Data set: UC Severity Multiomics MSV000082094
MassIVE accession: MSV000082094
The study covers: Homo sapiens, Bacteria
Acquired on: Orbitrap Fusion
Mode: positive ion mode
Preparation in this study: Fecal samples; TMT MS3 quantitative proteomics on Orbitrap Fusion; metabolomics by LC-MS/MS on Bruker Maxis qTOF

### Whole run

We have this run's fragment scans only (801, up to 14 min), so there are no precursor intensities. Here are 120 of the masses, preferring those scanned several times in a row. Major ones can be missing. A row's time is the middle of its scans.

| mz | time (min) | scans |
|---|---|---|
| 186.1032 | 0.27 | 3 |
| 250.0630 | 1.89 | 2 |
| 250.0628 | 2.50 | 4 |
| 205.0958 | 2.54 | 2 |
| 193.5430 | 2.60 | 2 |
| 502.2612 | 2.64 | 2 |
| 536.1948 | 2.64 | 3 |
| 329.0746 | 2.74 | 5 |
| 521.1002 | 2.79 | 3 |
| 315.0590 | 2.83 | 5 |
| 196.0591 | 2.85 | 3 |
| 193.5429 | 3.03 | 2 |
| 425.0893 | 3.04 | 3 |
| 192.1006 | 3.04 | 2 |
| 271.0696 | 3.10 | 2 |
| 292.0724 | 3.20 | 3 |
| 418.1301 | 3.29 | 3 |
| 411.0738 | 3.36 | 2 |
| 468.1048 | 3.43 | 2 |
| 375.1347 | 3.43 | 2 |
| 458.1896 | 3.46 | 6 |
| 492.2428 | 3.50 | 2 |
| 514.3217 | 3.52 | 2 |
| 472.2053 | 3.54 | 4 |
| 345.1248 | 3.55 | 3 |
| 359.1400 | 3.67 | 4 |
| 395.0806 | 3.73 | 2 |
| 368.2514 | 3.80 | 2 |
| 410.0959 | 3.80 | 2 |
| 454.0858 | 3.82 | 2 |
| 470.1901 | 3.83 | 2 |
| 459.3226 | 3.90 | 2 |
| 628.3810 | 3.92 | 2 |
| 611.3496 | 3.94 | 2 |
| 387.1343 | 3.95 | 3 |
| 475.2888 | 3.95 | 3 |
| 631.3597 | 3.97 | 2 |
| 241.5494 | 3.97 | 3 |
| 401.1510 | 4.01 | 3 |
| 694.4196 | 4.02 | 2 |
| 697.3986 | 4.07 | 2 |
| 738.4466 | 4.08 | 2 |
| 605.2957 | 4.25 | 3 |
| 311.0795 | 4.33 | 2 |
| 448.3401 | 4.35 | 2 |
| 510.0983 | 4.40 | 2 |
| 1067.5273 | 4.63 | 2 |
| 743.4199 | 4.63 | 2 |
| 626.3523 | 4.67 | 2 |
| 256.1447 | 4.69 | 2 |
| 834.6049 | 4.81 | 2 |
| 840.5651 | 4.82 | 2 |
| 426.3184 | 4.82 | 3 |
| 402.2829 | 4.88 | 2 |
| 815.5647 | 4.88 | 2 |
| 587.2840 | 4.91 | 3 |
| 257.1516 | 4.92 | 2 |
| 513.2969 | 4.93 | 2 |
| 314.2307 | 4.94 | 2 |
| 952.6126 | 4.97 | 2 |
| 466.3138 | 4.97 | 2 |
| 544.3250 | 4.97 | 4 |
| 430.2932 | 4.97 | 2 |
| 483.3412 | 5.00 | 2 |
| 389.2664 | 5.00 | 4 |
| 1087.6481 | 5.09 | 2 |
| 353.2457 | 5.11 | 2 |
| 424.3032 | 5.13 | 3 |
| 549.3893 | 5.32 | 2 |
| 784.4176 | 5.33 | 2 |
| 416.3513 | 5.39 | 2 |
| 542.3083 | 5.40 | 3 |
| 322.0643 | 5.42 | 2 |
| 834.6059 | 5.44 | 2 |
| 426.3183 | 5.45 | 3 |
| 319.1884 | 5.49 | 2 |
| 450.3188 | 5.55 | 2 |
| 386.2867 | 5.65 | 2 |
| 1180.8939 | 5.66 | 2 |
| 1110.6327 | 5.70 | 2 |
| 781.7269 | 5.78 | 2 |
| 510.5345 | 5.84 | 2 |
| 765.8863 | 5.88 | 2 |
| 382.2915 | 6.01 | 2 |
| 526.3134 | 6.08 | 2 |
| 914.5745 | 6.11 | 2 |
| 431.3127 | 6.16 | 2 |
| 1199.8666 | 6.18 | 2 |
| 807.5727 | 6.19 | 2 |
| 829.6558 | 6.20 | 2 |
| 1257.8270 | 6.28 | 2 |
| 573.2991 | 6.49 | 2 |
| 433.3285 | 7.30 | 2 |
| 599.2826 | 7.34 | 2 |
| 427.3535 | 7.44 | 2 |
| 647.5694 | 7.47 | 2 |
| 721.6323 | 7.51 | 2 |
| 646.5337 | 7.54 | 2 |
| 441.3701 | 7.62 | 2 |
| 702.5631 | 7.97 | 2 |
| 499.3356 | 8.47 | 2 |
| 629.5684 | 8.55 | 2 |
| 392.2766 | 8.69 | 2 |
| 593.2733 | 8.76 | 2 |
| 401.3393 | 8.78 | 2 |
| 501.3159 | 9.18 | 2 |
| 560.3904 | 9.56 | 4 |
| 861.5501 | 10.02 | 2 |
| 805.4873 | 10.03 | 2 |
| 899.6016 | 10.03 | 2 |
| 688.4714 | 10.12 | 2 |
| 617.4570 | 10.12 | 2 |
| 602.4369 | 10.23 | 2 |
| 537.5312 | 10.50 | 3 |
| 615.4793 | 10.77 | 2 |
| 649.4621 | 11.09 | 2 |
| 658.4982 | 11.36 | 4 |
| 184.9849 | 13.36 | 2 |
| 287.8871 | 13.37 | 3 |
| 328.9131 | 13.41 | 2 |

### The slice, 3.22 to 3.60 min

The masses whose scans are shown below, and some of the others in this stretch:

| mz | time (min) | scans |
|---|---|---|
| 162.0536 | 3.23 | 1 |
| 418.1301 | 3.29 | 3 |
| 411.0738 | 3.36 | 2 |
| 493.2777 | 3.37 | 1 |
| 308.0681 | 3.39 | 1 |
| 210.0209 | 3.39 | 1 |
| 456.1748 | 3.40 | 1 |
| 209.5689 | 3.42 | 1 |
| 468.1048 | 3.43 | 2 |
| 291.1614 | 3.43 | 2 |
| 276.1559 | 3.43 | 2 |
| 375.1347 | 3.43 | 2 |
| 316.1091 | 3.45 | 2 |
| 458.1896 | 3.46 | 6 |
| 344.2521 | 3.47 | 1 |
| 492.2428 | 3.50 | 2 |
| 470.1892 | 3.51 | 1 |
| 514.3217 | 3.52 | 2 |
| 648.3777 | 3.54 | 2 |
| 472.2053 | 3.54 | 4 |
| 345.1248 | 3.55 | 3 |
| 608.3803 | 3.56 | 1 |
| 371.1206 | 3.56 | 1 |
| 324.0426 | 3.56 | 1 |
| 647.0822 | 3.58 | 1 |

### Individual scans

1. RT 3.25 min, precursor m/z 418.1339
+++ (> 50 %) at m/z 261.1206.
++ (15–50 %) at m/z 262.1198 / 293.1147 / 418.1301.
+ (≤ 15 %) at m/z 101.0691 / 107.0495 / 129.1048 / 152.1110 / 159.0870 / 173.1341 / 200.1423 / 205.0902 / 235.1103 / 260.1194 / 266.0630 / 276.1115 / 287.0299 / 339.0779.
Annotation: Low-mass fragments fit 107.0495 C7H7O+, 101.0691 C4H9N2O+. Formula: undetermined. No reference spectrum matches.

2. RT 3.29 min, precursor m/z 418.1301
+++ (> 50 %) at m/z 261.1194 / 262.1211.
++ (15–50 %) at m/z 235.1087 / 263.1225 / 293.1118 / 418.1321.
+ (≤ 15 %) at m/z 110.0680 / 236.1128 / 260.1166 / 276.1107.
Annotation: Best ion formula, uncertain: C22H20N5O2S+. Confidence 0.54.
Fragment ions:
- m/z 418.1321 C22H20N5O2S+ precursor
- m/z 293.1118 C18H17N2S+
- m/z 276.1107 C17H14N3O+
- m/z 262.1211 C18H16NO+
- m/z 236.1128 C10H14N5O2+

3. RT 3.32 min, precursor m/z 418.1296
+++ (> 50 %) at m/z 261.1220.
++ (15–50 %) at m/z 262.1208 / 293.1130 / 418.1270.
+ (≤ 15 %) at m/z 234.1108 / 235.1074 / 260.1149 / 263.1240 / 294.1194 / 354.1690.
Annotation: Best ion formula, uncertain: C22H20N5O2S+. Confidence 0.54.
Fragment ions:
- m/z 418.1270 C22H20N5O2S+ precursor
- m/z 354.1690 C22H20N5+
- m/z 262.1208 C18H16NO+

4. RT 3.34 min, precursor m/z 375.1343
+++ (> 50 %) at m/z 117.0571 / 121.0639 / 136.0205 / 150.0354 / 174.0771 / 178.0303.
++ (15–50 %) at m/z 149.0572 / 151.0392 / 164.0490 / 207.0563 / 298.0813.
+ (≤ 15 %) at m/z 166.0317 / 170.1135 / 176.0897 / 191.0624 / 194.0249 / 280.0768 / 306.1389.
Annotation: C19H23N2O4S+; most likely C19H22N2O4S as [M+H]+. No structure assigned. Confidence 0.93.
Fragment ions:
- m/z 280.0768 C17H14NOS+
- m/z 207.0563 C10H11N2OS+
- m/z 194.0249 C9H8NO2S+
- m/z 191.0624 C10H11N2S+
- m/z 178.0303 C9H8NOS+
- m/z 176.0897 C7H14NO4+
- m/z 166.0317 C8H8NOS+
- m/z 150.0354 C8H8NS+
- m/z 136.0205 C7H6NS+
- m/z 121.0639 C8H9O+
Possible structures for C19H22N2O4S [M+H]+ (probability):
- CNCCN1C(=O)C(O)C(c2ccc(OC)cc2)S(=O)c2ccccc21 (in silico) (7%)
- CNCCN1C(=O)C(O)C(O)(c2ccc(OC)cc2)Sc2ccccc21 (in silico) (3%)
- something else (90%)

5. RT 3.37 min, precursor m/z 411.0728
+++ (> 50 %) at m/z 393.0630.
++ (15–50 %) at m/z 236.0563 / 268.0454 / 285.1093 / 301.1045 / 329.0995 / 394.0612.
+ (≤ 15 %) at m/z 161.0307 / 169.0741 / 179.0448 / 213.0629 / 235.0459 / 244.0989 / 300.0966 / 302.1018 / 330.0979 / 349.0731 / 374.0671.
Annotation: Best ion formula, uncertain: C19H15N4O5S+. Confidence 0.54.
Fragment ions:
- m/z 393.0630 C19H13N4O4S+
- m/z 349.0731 C18H13N4O2S+
- m/z 235.0459 C9H7N4O4+
- m/z 179.0448 C8H7N2O3+

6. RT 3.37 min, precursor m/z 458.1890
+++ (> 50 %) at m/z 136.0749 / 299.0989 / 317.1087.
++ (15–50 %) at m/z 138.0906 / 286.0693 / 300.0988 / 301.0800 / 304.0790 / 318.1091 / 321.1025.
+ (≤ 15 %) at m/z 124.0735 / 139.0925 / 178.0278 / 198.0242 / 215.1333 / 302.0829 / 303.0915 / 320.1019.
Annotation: Best ion formula, uncertain: C23H28N3O7+. Confidence 0.82.
Fragment ions:
- m/z 304.0790 C15H14NO6+
- m/z 301.0800 C15H13N2O5+
- m/z 286.0693 C15H12NO5+
- m/z 138.0906 C8H12NO+
- m/z 136.0749 C8H10NO+

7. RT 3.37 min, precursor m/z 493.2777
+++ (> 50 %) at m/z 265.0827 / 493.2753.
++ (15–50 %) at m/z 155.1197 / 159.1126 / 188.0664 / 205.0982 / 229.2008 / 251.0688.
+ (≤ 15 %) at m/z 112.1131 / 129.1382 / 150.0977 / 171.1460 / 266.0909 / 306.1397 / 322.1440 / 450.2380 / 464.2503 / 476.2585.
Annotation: Best ion formula, uncertain: C28H37N4O4+. The call may need more than this one scan. Confidence 0.71.
Fragment ions:
- m/z 493.2753 C28H37N4O4+ precursor
- m/z 464.2503 C27H34N3O4+
- m/z 450.2380 C26H32N3O4+
- m/z 322.1440 C20H20NO3+
- m/z 266.0909 C15H12N3O2+
- m/z 251.0688 C16H11O3+
- m/z 229.2008 C11H25N4O+
- m/z 188.0664 C6H10N3O4+
- m/z 159.1126 C7H15N2O2+
- m/z 129.1382 C7H17N2+
Possible structures for C28H36N4O4 [M+H]+ (probability):
- O=C1C2c3cc(ccc3OC2c2ccc(O)cc2)C2CC(O)=NCCCN1CCCCNCCCN2 (26%)
- O=C1CC2NCCCNCCCCN(CCCN1)C(=O)C=Cc1ccc(O)c(c1)Oc1ccc2cc1 (6%)
- O=C1CC2NCCCNCCCCN(CCCN1)C(=O)C1c3c(cccc32)OC1c1ccc(O)cc1 (4%)
- something else (64%)

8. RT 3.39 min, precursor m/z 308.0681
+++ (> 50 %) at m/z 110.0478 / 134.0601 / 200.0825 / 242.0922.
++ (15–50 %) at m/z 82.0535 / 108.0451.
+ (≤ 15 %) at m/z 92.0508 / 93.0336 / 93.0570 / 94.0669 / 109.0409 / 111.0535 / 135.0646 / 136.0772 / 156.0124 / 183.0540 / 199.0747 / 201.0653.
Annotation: [M+H]+ of C13H13N3O4S; best candidate, uncertain: N-[4-[(3-hydroxy-2-pyridinyl)sulfamoyl]phenyl]acetamide, CC(=O)Nc1ccc(S(=O)(=O)Nc2ncccc2O)cc1. Confidence 0.60. Class: Benzene and substituted derivatives.
Fragment ions:
- m/z 242.0922 C13H12N3O2+
- m/z 201.0653 C11H9N2O2+
- m/z 183.0540 C11H7N2O+
- m/z 134.0601 C8H8NO+
- m/z 108.0451 C6H6NO+
- m/z 93.0336 C6H5O+
Possible structures for C13H13N3O4S [M+H]+ (probability):
- N-[4-[(3-hydroxy-2-pyridinyl)sulfamoyl]phenyl]acetamide, CC(=O)Nc1ccc(S(=O)(=O)Nc2ncccc2O)cc1 (60%)
- N-[4-[(5-hydroxy-2-pyridinyl)sulfamoyl]phenyl]acetamide, CC(=O)Nc1ccc(S(=O)(=O)Nc2ccc(O)cn2)cc1 (8%)
- something else (32%)

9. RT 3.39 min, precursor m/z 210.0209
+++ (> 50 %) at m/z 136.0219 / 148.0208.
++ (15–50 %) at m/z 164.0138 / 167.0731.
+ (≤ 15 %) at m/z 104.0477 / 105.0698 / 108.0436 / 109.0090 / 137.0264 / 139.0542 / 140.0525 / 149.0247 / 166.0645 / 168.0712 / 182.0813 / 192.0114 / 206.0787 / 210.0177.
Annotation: C9H8NO3S+; most likely C9H7NO3S as [M+H]+. No structure assigned. Confidence 0.87.
Fragment ions:
- m/z 192.0114 C9H6NO2S+
- m/z 148.0208 C8H6NS+
- m/z 136.0219 C7H6NS+
- m/z 109.0090 C6H5S+
- m/z 108.0436 C6H6NO+
- m/z 104.0477 C7H6N+

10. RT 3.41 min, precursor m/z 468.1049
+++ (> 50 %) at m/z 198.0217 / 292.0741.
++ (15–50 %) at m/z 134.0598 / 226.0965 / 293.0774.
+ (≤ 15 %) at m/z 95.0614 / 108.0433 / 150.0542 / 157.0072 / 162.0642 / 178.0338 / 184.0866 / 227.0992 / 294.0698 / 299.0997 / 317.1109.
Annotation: C19H22N3O9S+; most likely C19H21N3O9S as [M+H]+. No structure assigned. Confidence 0.86.
Fragment ions:
- m/z 317.1109 C16H17N2O5+
- m/z 299.0997 C16H15N2O4+
- m/z 292.0741 C13H14N3O3S+
- m/z 226.0965 C13H12N3O+
- m/z 198.0217 C8H8NO3S+
- m/z 184.0866 C11H10N3+
- m/z 178.0338 C5H8NO6+
- m/z 162.0642 C8H8N3O+
- m/z 150.0542 C8H8NO2+
- m/z 134.0598 C8H8NO+
- m/z 108.0433 C6H6NO+
Possible structures for C19H21N3O9S [M+H]+ (probability):
- CC(=O)Nc1ccc(S(=O)(=O)N(c2ccccn2)C2OC(C(=O)O)C(O)C(O)C2O)cc1 (in silico) (23%)
- something else (77%)

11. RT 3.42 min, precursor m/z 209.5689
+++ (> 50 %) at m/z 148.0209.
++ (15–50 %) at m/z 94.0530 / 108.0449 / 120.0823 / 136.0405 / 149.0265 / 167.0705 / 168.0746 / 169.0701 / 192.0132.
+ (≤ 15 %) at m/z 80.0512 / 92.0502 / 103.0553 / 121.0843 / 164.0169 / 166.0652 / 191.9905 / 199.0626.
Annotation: Formula: undetermined. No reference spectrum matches.

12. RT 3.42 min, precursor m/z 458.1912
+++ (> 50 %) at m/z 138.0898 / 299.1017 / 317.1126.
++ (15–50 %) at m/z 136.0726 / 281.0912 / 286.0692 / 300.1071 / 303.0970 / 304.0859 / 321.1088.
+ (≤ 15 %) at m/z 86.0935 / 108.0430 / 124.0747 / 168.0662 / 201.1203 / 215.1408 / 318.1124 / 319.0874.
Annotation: Best ion formula, uncertain: C23H28N3O7+. Confidence 0.82.
Fragment ions:
- m/z 318.1124 C20H16NO3+
- m/z 317.1126 C16H17N2O5+
- m/z 303.0970 C15H15N2O5+
- m/z 299.1017 C16H15N2O4+
- m/z 286.0692 C15H12NO5+
- m/z 281.0912 C16H13N2O3+
- m/z 168.0662 C8H10NO3+
- m/z 138.0898 C8H12NO+
- m/z 124.0747 C7H10NO+
- m/z 108.0430 C6H6NO+

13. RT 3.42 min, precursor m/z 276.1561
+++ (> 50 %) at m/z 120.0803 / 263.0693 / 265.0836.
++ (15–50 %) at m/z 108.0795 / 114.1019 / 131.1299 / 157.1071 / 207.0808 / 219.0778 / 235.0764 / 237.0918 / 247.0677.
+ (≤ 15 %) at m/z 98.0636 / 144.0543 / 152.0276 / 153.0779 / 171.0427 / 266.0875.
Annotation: Low-mass fragments fit 131.1299 C5H15N4+, 120.0803 C8H10N+. Possible markers: 120.0803 (phenylalanine immonium). Formula: undetermined. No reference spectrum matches.

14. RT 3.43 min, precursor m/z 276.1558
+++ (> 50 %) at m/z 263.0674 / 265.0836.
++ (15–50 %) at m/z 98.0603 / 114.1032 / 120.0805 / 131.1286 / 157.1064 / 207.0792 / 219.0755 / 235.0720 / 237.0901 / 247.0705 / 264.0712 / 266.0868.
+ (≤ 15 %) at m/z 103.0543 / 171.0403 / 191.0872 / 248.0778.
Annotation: Neutral losses: C6H10O5 to 114.1032. Low-mass fragments fit 131.1286 C5H15N4+, 120.0805 C8H10N+. Possible markers: 120.0805 (phenylalanine immonium). Formula: undetermined. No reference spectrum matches.

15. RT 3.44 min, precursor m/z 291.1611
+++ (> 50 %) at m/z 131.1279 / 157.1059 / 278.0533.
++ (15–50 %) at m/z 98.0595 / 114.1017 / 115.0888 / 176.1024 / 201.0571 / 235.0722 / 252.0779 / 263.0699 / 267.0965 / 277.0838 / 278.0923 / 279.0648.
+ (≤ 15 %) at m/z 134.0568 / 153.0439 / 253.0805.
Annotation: Low-mass fragments fit 131.1279 C5H15N4+. Formula: undetermined. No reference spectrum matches.

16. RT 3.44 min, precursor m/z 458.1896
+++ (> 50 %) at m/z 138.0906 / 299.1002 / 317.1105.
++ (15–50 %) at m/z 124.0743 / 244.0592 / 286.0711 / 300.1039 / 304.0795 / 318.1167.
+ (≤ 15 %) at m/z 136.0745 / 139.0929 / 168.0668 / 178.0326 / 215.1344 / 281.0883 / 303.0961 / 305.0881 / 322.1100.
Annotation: Best ion formula, uncertain: C23H28N3O7+. Confidence 0.82.
Fragment ions:
- m/z 317.1105 C16H17N2O5+
- m/z 304.0795 C15H14NO6+
- m/z 303.0961 C15H15N2O5+
- m/z 299.1002 C16H15N2O4+
- m/z 286.0711 C15H12NO5+
- m/z 244.0592 C13H10NO4+
- m/z 178.0326 C5H8NO6+
- m/z 138.0906 C8H12NO+
- m/z 136.0745 C8H10NO+
- m/z 124.0743 C7H10NO+

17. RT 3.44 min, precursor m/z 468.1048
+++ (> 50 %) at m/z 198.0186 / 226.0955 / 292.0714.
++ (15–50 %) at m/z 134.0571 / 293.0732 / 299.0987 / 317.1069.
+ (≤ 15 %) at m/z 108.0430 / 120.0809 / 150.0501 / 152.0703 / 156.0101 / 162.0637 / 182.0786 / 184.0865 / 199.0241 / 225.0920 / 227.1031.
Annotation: C19H22N3O9S+; most likely C19H21N3O9S as [M+H]+. No structure assigned. A better scan would help confirm this. Confidence 0.84.
Fragment ions:
- m/z 226.0955 C13H12N3O+
- m/z 184.0865 C11H10N3+
- m/z 156.0101 C6H6NO2S+
- m/z 152.0703 C8H10NO2+
- m/z 150.0501 C3H8N3O4+
- m/z 120.0809 C8H10N+
- m/z 108.0430 C6H6NO+
Possible structures for C19H21N3O9S [M+H]+ (probability):
- CC(=O)Nc1ccc(S(=O)(=O)N(c2ccccn2)C2OC(C(=O)O)C(O)C(O)C2O)cc1 (in silico) (18%)
- something else (82%)

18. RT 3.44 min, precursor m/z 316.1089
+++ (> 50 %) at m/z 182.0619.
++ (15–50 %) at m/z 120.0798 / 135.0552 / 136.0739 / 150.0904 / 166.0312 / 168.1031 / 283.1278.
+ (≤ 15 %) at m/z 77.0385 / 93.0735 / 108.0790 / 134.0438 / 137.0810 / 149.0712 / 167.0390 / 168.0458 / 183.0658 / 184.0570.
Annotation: C16H18N3O2S+; most likely C16H17N3O2S as [M+H]+. No structure assigned. Confidence 0.95. Class: Benzimidazoles.
Fragment ions:
- m/z 182.0619 C9H12NOS+
- m/z 168.0458 C8H10NOS+
- m/z 166.0312 C8H8NOS+
- m/z 150.0904 C9H12NO+
- m/z 149.0712 C8H9N2O+
- m/z 136.0739 C8H10NO+
- m/z 135.0552 C7H7N2O+
- m/z 120.0798 C8H10N+
- m/z 108.0790 C7H10N+
- m/z 77.0385 C6H5+
Possible structures for C16H17N3O2S [M+H]+ (probability):
- 5-O-Desmethyl Omeprazole Sulfide, COc1c(C)cnc(CSc2nc3ccc(O)cc3[nH]2)c1C (48%)
- Omeprazole 4-desmethylthioether, COc1ccc2nc(SCc3[nH]cc(C)c(=O)c3C)[nH]c2c1 (8%)
- something else (44%)

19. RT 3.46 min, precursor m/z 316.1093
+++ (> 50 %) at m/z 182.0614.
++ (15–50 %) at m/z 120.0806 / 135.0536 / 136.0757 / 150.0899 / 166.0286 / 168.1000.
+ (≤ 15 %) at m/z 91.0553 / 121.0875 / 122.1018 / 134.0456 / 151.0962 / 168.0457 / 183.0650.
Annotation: Likely 5-O-Desmethyl Omeprazole Sulfide, COc1c(C)cnc(CSc2nc3ccc(O)cc3[nH]2)c1C (C16H17N3O2S, [M+H]+). Confidence 0.74. Class: Benzimidazoles.
Fragment ions:
- m/z 182.0614 C9H12NOS+ (piece *SCc1ncc(C)c(OC)c1C)
- m/z 168.1000 C9H14NO2+
- m/z 168.0457 C8H10NOS+
- m/z 150.0899 C9H12NO+ (piece *Cc1ncc(C)c(OC)c1C)
- m/z 136.0757 C8H10NO+ (piece *c1ncc(C)c(OC)c1C)
- m/z 135.0536 C7H7N2O+ (piece *c1nc2ccc(O)cc2[nH]1)
- m/z 120.0806 C8H10N+
Possible structures for C16H17N3O2S [M+H]+ (probability):
- 5-O-Desmethyl Omeprazole Sulfide, COc1c(C)cnc(CSc2nc3ccc(O)cc3[nH]2)c1C (74%)
- something else (26%)

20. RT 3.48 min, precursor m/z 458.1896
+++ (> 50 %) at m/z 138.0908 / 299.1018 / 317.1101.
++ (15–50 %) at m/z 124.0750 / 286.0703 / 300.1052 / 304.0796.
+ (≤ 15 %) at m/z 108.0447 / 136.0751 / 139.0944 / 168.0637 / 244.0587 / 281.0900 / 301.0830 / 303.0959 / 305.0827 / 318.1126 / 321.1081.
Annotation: Best ion formula, uncertain: C23H28N3O7+. Confidence 0.82.
Fragment ions:
- m/z 317.1101 C16H17N2O5+
- m/z 304.0796 C15H14NO6+
- m/z 303.0959 C15H15N2O5+
- m/z 299.1018 C16H15N2O4+
- m/z 286.0703 C15H12NO5+
- m/z 281.0900 C16H13N2O3+
- m/z 244.0587 C13H10NO4+
- m/z 168.0637 C8H10NO3+
- m/z 138.0908 C8H12NO+
- m/z 136.0751 C8H10NO+
- m/z 124.0750 C7H10NO+
- m/z 108.0447 C6H6NO+

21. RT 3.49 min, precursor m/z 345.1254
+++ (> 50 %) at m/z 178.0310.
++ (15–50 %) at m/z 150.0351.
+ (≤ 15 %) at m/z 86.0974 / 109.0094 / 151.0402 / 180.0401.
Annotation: [M+H]+ of C18H20N2O3S; best candidate, uncertain: CNCCN1C(=O)C(O)C(c2ccc(O)cc2)Sc2ccccc21. Confidence 0.66. Class: Benzothiazepines.
Fragment ions:
- m/z 178.0310 C9H8NOS+
- m/z 150.0351 C8H8NS+
- m/z 109.0094 C6H5S+
- m/z 86.0974 C5H12N+
Possible structures for C18H20N2O3S [M+H]+ (probability):
- CNCCN1C(=O)C(O)C(c2ccc(O)cc2)Sc2ccccc21 (66%)
- something else (34%)

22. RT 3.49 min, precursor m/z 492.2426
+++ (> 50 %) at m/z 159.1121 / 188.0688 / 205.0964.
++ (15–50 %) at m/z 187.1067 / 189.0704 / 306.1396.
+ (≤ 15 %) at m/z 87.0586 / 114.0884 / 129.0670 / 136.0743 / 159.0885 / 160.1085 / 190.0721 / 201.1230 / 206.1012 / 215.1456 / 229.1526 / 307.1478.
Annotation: C23H34N5O7+; most likely C23H33N5O7 as [M+H]+. No structure assigned. Confidence 0.93.
Fragment ions:
- m/z 307.1478 C12H23N2O7+
- m/z 306.1396 C10H20N5O6+
- m/z 229.1526 C11H21N2O3+
- m/z 205.0964 C11H13N2O2+
- m/z 201.1230 C9H17N2O3+
- m/z 188.0688 C11H10NO2+
- m/z 187.1067 C8H15N2O3+
- m/z 159.1121 C7H15N2O2+
- m/z 136.0743 C8H10NO+
Possible structures for C23H33N5O7 [M+H]+ (probability):
- CC(C)C(NC(=O)C(N)CO)C(=O)NC(C(=O)NC(Cc1c[nH]c2ccccc12)C(=O)O)C(C)O (in silico) (21%)
- something else (79%)

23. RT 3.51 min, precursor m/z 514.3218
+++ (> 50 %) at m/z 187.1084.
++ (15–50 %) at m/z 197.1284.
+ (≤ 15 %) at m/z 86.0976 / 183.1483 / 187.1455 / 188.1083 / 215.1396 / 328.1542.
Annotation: C24H44N5O7+; most likely C24H43N5O7 as [M+H]+. No structure assigned. A better scan would help confirm this. Confidence 0.74.
Fragment ions:
- m/z 215.1396 C10H19N2O3+
- m/z 197.1284 C10H17N2O2+
- m/z 187.1084 C8H15N2O3+
- m/z 183.1483 C10H19N2O+

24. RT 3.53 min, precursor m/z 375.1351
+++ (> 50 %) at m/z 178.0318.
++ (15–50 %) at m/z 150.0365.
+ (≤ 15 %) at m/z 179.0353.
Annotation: C19H23N2O4S+; most likely C19H22N2O4S as [M+H]+. No structure assigned. Confidence 0.83. Class: Benzothiazepines.
Fragment ions:
- m/z 178.0318 C9H8NOS+
- m/z 150.0365 C8H8NS+

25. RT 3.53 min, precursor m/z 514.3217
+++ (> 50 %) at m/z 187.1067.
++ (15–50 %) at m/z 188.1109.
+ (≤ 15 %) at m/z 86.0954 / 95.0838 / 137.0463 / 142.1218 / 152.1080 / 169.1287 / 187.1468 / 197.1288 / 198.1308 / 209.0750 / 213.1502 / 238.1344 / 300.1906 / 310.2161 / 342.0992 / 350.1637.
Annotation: C24H44N5O7+; most likely C24H43N5O7 as [M+H]+. No structure assigned. A better scan would help confirm this. Confidence 0.74.
Fragment ions:
- m/z 350.1637 C12H24N5O7+
- m/z 310.2161 C21H28NO+
- m/z 300.1906 C14H26N3O4+
- m/z 209.0750 C6H13N2O6+
- m/z 197.1288 C10H17N2O2+
- m/z 187.1468 C14H19+
- m/z 187.1067 C8H15N2O3+
- m/z 142.1218 C8H16NO+
- m/z 95.0838 C7H11+
- m/z 86.0954 C5H12N+

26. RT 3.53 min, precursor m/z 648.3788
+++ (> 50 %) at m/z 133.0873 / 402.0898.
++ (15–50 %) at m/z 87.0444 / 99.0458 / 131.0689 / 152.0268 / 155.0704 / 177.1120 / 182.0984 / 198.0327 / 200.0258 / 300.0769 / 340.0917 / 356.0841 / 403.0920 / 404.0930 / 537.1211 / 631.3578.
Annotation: The ion is C28H58NO15+. A better scan would help confirm this.

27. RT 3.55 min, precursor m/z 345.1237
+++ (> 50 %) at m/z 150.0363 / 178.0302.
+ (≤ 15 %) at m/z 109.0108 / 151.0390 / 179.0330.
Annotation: Likely CNCCN1C(=O)C(O)C(c2ccc(O)cc2)Sc2ccccc21 (C18H20N2O3S, [M+H]+). Confidence 0.70. Class: Benzothiazepines.
Fragment ions:
- m/z 178.0302 C9H8NOS+
- m/z 150.0363 C8H8NS+
- m/z 109.0108 C6H5S+
Possible structures for C18H20N2O3S [M+H]+ (probability):
- CNCCN1C(=O)C(O)C(c2ccc(O)cc2)Sc2ccccc21 (70%)
- something else (30%)

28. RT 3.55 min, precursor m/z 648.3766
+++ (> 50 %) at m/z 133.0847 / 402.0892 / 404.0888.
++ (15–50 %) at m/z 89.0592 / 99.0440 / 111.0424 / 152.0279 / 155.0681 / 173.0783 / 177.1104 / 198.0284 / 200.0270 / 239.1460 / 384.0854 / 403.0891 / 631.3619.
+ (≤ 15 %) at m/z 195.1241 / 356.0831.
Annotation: The ion is C28H58NO15+. A better scan would help confirm this.

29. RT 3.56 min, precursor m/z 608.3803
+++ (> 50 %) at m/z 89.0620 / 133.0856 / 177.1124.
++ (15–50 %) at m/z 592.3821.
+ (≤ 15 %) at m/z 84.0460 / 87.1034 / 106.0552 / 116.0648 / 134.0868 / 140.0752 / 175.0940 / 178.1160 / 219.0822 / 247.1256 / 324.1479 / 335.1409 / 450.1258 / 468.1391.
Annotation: HO-PEG13-OH, OCCOCCOCCOCCOCCOCCOCCOCCOCCOCCOCCOCCOCCO; C26H54O14, [M+NH4]+. No standard was run. Confidence 0.96. Class: Organooxygen compounds.
Fragment ions:
- m/z 177.1124 C8H17O4+ (piece *CCOCCOCCOCCO)
- m/z 133.0856 C6H13O3+ (piece *CCOCCOCCO)
Possible structures for C26H54O14 [M+NH4]+ (probability):
- HO-PEG13-OH, OCCOCCOCCOCCOCCOCCOCCOCCOCCOCCOCCOCCOCCO (96%)
- something else (4%)

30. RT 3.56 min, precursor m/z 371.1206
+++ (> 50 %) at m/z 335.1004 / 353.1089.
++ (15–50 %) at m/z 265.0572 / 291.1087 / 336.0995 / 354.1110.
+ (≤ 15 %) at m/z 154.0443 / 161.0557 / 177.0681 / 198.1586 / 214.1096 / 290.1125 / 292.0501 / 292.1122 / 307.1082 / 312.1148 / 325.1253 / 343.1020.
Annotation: Best ion formula, uncertain: C19H19N2O6+. A better scan would help confirm this. Confidence 0.79.
Fragment ions:
- m/z 353.1089 C19H17N2O5+
- m/z 335.1004 C19H15N2O4+
- m/z 307.1082 C18H15N2O3+
- m/z 177.0681 C14H9+
- m/z 161.0557 C5H9N2O4+

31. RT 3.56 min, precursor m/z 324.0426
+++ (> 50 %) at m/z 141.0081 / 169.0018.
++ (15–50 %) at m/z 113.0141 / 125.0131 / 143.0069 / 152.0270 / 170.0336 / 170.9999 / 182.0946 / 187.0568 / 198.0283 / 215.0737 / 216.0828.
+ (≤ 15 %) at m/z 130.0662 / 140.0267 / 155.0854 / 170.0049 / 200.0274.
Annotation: Formula: undetermined. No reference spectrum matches.

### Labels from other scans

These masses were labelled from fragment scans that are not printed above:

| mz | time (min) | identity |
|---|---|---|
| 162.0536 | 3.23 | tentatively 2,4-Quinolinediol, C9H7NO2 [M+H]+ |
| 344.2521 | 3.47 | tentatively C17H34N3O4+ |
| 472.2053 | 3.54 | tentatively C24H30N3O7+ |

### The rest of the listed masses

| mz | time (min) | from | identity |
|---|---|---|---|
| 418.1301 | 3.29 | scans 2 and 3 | tentatively C22H20N5O2S+ |
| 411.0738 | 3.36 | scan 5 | tentatively C19H15N4O5S+ |
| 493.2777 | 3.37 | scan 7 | tentatively C28H37N4O4+ |
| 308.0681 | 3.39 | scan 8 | tentatively N-[4-[(3-hydroxy-2-pyridinyl)sulfamoyl]phenyl]acetamide, C13H13N3O4S [M+H]+ |
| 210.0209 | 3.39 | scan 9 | probably C9H7NO3S [M+H]+ |
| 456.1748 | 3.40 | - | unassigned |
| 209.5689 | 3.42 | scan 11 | unassigned |
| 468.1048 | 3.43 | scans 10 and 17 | probably C19H21N3O9S [M+H]+ |
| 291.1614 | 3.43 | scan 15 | unassigned |
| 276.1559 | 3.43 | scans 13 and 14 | unassigned |
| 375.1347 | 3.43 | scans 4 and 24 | probably C19H22N2O4S [M+H]+ |
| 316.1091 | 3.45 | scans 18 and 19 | likely 5-O-Desmethyl Omeprazole Sulfide, C16H17N3O2S [M+H]+ |
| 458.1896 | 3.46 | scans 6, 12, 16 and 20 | tentatively C23H28N3O7+ |
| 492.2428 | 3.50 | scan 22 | probably C23H33N5O7 [M+H]+ |
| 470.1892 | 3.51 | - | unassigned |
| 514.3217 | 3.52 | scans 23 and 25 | probably C24H43N5O7 [M+H]+ |
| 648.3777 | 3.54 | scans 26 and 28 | probably C28H58NO15+ |
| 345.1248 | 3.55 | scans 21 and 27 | likely CNCCN1C(=O)C(O)C(c2ccc(O)cc2)Sc2ccccc21, C18H20N2O3S [M+H]+ |
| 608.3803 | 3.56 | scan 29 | HO-PEG13-OH, C26H54O14 [M+NH4]+, usually a lab contaminant |
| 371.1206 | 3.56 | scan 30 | tentatively C19H19N2O6+ |
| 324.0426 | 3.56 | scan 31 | unassigned |
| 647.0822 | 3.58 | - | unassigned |